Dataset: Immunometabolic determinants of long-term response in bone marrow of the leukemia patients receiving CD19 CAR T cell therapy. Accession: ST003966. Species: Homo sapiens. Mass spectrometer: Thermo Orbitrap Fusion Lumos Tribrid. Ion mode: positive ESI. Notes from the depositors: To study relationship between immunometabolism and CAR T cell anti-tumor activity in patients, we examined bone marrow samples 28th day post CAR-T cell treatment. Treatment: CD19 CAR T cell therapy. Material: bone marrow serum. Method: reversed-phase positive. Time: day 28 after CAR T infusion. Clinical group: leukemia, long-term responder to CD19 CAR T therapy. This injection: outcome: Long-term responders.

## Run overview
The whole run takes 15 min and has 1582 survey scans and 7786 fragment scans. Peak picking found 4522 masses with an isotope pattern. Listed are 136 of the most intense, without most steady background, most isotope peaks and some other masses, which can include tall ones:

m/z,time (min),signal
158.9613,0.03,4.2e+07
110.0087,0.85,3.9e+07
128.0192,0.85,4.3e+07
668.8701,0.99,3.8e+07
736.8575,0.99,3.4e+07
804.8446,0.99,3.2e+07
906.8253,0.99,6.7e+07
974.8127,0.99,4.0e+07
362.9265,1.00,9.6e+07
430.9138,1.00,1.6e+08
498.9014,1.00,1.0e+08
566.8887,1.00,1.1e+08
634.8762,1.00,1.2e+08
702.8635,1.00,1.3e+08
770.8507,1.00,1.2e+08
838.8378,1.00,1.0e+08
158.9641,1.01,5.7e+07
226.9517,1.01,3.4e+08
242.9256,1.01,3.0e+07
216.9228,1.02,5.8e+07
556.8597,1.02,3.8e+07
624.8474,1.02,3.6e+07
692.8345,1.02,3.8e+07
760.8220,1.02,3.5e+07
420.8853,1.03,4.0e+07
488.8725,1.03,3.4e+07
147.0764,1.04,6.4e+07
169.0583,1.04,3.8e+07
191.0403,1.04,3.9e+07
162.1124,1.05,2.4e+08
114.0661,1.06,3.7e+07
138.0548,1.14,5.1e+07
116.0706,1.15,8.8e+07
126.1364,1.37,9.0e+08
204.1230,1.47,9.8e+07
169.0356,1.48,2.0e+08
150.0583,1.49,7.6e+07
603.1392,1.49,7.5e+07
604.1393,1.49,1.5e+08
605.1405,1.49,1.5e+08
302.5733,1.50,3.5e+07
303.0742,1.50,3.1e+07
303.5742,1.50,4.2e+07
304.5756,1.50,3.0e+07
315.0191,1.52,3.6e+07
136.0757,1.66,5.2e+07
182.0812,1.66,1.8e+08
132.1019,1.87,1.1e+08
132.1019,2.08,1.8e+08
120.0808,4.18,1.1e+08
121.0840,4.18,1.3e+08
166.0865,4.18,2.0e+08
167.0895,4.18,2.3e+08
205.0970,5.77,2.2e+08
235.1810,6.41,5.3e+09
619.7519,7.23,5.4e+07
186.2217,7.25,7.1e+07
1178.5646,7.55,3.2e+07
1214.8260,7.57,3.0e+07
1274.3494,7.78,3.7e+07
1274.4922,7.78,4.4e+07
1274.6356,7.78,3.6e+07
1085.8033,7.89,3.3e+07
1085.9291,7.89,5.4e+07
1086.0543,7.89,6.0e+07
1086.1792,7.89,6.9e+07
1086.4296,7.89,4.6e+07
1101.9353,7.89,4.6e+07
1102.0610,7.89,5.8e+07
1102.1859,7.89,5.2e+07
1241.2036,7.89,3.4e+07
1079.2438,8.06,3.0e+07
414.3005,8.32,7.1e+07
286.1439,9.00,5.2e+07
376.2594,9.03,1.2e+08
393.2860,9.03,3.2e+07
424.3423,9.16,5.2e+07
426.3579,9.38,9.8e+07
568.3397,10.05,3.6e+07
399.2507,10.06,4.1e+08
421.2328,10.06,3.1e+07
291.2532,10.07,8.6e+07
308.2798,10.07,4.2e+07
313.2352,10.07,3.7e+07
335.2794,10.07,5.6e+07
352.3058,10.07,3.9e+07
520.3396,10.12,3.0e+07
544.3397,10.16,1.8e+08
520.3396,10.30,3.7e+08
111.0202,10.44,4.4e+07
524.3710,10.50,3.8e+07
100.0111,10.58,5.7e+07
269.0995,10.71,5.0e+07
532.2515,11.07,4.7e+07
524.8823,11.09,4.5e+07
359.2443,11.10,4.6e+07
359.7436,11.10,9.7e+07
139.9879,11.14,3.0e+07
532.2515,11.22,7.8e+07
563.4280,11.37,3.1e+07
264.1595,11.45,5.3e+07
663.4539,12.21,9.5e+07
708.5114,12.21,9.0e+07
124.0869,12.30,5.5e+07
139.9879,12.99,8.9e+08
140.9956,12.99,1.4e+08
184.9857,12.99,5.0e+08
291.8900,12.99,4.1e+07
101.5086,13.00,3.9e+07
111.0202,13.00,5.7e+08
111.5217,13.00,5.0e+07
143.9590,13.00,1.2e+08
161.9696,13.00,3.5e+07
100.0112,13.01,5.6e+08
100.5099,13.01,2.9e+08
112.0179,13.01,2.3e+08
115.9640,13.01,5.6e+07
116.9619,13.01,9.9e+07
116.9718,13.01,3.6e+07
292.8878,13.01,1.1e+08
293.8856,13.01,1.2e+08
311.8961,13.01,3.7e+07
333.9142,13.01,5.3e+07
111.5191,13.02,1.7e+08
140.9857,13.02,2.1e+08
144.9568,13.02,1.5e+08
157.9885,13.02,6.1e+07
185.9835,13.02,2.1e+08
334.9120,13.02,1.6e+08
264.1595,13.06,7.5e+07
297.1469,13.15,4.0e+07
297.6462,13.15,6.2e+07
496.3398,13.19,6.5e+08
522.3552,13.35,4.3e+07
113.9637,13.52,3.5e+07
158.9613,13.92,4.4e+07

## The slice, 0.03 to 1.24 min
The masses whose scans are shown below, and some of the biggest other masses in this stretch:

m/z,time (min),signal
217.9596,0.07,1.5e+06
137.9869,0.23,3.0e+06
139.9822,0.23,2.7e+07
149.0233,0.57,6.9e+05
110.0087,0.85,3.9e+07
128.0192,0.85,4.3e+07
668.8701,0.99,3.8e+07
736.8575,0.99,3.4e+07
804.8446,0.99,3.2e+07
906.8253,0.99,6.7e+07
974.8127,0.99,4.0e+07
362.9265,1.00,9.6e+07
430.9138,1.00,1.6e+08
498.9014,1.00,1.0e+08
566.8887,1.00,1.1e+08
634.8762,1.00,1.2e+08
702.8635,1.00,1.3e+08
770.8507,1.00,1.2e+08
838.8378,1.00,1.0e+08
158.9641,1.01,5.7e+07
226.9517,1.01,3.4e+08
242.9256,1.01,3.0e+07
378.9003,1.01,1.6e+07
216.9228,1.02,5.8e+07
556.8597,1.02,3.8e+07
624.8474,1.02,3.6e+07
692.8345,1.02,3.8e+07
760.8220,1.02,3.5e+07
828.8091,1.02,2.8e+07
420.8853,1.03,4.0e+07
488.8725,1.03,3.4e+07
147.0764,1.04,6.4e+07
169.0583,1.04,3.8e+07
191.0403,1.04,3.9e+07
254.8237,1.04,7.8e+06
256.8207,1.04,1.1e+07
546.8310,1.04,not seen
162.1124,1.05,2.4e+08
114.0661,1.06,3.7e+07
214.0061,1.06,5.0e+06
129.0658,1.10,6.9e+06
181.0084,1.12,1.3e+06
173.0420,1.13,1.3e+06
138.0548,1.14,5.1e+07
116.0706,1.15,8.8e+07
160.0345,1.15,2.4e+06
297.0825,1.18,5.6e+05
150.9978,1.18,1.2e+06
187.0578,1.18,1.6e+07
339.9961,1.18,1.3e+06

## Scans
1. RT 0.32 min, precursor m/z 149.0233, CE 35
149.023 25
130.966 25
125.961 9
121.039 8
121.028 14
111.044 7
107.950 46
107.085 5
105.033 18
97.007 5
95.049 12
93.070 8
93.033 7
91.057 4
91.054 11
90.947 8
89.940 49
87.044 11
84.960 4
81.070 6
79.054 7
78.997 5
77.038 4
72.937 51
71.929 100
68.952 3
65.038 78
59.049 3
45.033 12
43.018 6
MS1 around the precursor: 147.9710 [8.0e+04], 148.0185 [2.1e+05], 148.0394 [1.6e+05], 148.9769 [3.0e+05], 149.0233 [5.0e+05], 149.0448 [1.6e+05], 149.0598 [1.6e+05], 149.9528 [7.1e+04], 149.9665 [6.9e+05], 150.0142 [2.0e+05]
Ion formula probably C8H5O3+. Some main peaks are unassigned, so the spectrum may be mixed. The spectrum may be mixed.

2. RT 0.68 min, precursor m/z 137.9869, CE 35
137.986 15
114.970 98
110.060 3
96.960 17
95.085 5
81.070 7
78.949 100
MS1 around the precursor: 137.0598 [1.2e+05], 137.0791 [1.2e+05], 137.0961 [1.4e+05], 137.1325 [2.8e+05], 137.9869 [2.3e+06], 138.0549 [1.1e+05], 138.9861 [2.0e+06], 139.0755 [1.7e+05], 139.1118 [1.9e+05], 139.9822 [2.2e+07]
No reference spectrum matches. Formula: undetermined.

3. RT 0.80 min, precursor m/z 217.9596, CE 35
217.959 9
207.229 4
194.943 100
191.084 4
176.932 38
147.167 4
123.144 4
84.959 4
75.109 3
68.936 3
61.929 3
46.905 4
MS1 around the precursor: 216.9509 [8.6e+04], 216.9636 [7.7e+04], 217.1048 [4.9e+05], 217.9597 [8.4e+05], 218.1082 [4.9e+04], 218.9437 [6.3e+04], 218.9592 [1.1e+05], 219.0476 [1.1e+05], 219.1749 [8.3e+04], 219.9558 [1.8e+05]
Likely inorganic or metal-containing ion. (p = 0.65)

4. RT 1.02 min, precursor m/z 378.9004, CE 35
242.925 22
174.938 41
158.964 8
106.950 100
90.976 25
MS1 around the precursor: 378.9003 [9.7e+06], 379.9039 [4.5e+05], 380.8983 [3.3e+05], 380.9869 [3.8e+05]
Likely inorganic or metal-containing ion. (p = 0.80)

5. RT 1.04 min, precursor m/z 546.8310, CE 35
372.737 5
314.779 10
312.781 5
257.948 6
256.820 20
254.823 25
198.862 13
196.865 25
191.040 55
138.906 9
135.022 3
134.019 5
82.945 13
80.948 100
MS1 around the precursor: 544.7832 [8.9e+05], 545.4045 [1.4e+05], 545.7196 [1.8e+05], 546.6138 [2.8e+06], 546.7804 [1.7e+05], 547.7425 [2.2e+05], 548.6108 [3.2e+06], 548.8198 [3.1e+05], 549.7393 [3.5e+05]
Likely inorganic or metal-containing ion. (p = 0.80)

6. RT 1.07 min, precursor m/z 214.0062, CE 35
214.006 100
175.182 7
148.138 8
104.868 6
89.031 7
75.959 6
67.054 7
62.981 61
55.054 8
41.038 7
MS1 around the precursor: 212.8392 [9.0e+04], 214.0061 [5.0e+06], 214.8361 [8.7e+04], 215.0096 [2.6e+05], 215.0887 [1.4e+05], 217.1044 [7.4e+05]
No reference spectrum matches. Formula: undetermined.

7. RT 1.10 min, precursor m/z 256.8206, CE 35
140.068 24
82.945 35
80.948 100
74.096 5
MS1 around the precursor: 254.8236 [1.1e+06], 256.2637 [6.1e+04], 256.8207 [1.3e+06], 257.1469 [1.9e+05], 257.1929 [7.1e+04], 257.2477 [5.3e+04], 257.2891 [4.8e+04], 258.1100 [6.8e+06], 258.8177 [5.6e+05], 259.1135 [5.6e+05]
Likely inorganic or metal-containing ion. (p = 0.80)

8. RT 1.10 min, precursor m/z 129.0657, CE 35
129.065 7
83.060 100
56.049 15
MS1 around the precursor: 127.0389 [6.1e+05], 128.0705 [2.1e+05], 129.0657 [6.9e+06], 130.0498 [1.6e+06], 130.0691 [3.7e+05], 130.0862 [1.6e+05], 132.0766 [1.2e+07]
C5H9N2O2+; most likely C5H8N2O2 as [M+H]+. No structure assigned. (p = 0.78). Class: Carboxylic acids and derivatives.
Peaks:
- 129.065: precursor
- 83.060: C4H7N2+ loss of CH2O2
- 56.049: C3H6N+ loss of C2H3NO2

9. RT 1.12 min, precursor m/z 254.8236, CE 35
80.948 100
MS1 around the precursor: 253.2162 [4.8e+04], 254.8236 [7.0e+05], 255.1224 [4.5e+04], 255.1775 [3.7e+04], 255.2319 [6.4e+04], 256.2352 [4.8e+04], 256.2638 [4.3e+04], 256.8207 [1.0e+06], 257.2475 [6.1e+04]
Likely salt cluster ion: Cl4Na5+. (p = 0.97)

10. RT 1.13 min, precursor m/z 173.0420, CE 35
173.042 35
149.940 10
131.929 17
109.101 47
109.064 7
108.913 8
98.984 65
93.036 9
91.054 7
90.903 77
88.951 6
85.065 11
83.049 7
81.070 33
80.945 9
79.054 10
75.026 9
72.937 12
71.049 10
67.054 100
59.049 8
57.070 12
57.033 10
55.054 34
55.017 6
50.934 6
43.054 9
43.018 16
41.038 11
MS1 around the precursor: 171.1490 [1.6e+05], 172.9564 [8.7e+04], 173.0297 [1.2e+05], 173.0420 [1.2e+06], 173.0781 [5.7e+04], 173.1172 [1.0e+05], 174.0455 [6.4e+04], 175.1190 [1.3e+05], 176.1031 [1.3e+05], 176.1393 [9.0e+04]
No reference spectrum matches. Formula: undetermined. Fragments with one fitting formula: 71.049 C4H7O+, 59.049 C3H7O+, 57.033 C3H5O+, 43.054 C3H7+, 43.018 C2H3O+, 41.038 C3H5+.

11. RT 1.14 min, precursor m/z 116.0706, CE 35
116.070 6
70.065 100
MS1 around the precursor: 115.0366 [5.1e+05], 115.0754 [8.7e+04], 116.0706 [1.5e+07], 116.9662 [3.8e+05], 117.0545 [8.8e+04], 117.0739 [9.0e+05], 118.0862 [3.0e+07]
C5H9NO2, seen as [M+H]+; assigned to Proline, O=C(O)C1CCCN1. (p = 0.90). Class: Carboxylic acids and derivatives. This scan alone may not settle the call.
Peaks:
- 116.070: precursor
- 70.065: C4H8N+ pyrrolinium (proline/pyrrolidine immonium)
Structure candidates for C5H9NO2 [M+H]+, most likely first:
- Proline, O=C(O)C1CCCN1: 90%
- other: 10%

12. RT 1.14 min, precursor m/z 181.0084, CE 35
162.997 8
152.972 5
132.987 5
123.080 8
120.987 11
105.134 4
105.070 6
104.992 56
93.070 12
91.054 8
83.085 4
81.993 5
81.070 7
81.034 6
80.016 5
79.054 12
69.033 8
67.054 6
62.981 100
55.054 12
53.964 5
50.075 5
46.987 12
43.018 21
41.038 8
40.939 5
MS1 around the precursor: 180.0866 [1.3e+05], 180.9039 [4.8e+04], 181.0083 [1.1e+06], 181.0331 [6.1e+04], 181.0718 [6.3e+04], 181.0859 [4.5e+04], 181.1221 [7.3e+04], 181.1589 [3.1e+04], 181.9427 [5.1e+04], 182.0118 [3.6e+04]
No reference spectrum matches. Formula: undetermined. Neutral losses: C2H4O2 to 120.987. Fragments with one fitting formula: 81.034 C5H5O+.

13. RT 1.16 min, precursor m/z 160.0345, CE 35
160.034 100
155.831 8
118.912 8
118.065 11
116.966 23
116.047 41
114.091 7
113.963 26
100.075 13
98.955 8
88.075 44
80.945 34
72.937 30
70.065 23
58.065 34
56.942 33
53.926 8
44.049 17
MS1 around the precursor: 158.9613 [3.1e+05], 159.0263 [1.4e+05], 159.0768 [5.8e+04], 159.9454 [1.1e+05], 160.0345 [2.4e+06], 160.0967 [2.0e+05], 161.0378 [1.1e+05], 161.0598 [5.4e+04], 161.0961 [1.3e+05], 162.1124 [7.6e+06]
Elutes with scan 11, and together they fit one molecule, C5H9NO2, as [M+H]+ there and [M+2Na-H]+ here. Going by this scan only: Likely inorganic or metal-containing ion. This scan alone may not settle the call. (p = 0.78)

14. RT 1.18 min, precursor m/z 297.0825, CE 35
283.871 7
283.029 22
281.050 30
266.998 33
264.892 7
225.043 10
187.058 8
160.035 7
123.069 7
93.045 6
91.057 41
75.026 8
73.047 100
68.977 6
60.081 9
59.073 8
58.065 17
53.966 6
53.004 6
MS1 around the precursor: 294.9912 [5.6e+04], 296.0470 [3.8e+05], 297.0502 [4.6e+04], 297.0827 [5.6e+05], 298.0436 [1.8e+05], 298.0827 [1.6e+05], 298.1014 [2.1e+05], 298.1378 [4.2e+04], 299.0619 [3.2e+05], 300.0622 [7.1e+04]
Likely iron adduct ion: FeC10H25O4S+. (p = 0.68)

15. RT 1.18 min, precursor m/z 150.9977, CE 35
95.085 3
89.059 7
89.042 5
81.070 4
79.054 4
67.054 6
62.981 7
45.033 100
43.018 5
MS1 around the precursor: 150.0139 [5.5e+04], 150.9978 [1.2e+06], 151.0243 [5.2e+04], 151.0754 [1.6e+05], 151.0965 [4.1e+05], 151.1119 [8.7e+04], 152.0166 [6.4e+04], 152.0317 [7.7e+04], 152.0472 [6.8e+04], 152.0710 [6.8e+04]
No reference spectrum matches. Formula: undetermined.

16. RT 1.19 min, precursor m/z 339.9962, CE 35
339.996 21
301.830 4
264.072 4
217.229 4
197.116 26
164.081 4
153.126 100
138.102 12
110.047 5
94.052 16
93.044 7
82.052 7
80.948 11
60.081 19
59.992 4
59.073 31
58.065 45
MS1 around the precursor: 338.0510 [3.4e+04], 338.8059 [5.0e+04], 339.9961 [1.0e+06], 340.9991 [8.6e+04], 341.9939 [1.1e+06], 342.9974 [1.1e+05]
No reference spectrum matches. Tentative formulas, best first: C9H15BrN3O4S+, score 0.08. Fragments with one fitting formula: 138.102 C7H12N3+, 93.044 C5H5N2+, 60.081 C3H10N+, 58.065 C3H8N+.

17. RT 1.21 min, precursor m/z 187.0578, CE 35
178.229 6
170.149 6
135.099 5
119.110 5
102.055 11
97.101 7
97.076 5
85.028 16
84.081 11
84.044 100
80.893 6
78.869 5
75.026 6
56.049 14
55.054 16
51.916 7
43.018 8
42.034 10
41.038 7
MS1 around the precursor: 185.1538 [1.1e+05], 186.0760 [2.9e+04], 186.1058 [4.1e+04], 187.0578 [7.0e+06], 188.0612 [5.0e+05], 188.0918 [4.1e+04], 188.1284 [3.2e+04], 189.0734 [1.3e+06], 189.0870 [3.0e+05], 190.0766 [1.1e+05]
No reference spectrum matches. Formula: undetermined. Fragments with one fitting formula: 85.028 C4H5O2+, 84.044 C4H6NO+, 56.049 C3H6N+, 55.054 C4H7+, 43.018 C2H3O+, 42.034 C2H4N+, 41.038 C3H5+. Often a marker: 84.044 (glutamate or glutamine fragment); isomers are possible.

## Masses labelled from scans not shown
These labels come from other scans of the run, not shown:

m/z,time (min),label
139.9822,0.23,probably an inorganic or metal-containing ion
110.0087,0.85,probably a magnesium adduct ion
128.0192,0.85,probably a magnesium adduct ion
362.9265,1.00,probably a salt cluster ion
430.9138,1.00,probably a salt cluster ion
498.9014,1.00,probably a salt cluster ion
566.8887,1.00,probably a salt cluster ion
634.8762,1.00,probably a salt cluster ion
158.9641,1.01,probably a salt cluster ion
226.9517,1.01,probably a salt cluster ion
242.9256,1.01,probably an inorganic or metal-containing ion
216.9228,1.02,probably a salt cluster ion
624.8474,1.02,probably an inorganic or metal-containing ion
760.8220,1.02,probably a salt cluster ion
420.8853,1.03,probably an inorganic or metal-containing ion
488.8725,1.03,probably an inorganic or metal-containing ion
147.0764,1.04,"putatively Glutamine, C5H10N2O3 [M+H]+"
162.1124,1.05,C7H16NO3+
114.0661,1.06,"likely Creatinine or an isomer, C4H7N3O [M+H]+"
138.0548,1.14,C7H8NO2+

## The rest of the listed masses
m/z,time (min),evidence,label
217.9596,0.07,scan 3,probably an inorganic or metal-containing ion
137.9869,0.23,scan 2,no label
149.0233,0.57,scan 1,tentatively C8H5O3+ (the spectrum may be mixed)
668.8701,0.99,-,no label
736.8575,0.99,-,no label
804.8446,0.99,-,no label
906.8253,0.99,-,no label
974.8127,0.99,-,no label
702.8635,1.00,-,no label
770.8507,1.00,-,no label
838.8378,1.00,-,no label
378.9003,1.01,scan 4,probably an inorganic or metal-containing ion
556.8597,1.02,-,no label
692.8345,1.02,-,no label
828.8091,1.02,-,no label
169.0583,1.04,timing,probably [M+Na]+ of the molecule that gives 147.0764 (putatively Glutamine)
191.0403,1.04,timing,probably [M+2Na-H]+ of the molecule that gives 147.0764 (putatively Glutamine)
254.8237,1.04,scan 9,probably a salt cluster ion
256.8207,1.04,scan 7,probably an inorganic or metal-containing ion
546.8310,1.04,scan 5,"probably an inorganic or metal-containing ion (not in the survey scan, so doubtful)"
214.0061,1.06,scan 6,no label
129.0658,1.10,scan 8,probably C5H8N2O2 [M+H]+
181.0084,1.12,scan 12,no label
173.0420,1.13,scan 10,no label
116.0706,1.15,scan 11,"likely Proline, C5H9NO2 [M+H]+"
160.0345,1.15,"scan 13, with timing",probably [M+2Na-H]+ of the molecule that gives 116.0706 (likely Proline)
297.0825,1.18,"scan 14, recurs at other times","probably an iron adduct ion (perhaps background, or a peak's tail)"
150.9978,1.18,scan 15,no label
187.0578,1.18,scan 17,no label
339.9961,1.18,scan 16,no label

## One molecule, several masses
- At 1.04 min, 3 masses probably come from one molecule, putatively Glutamine (C5H10N2O3): 147.0764 [M+H]+, 169.0583 [M+Na]+ and 191.0403 [M+2Na-H]+.
- At 1.15 min, 2 masses probably come from one molecule, likely Proline (C5H9NO2): 116.0706 [M+H]+ and 160.0345 [M+2Na-H]+.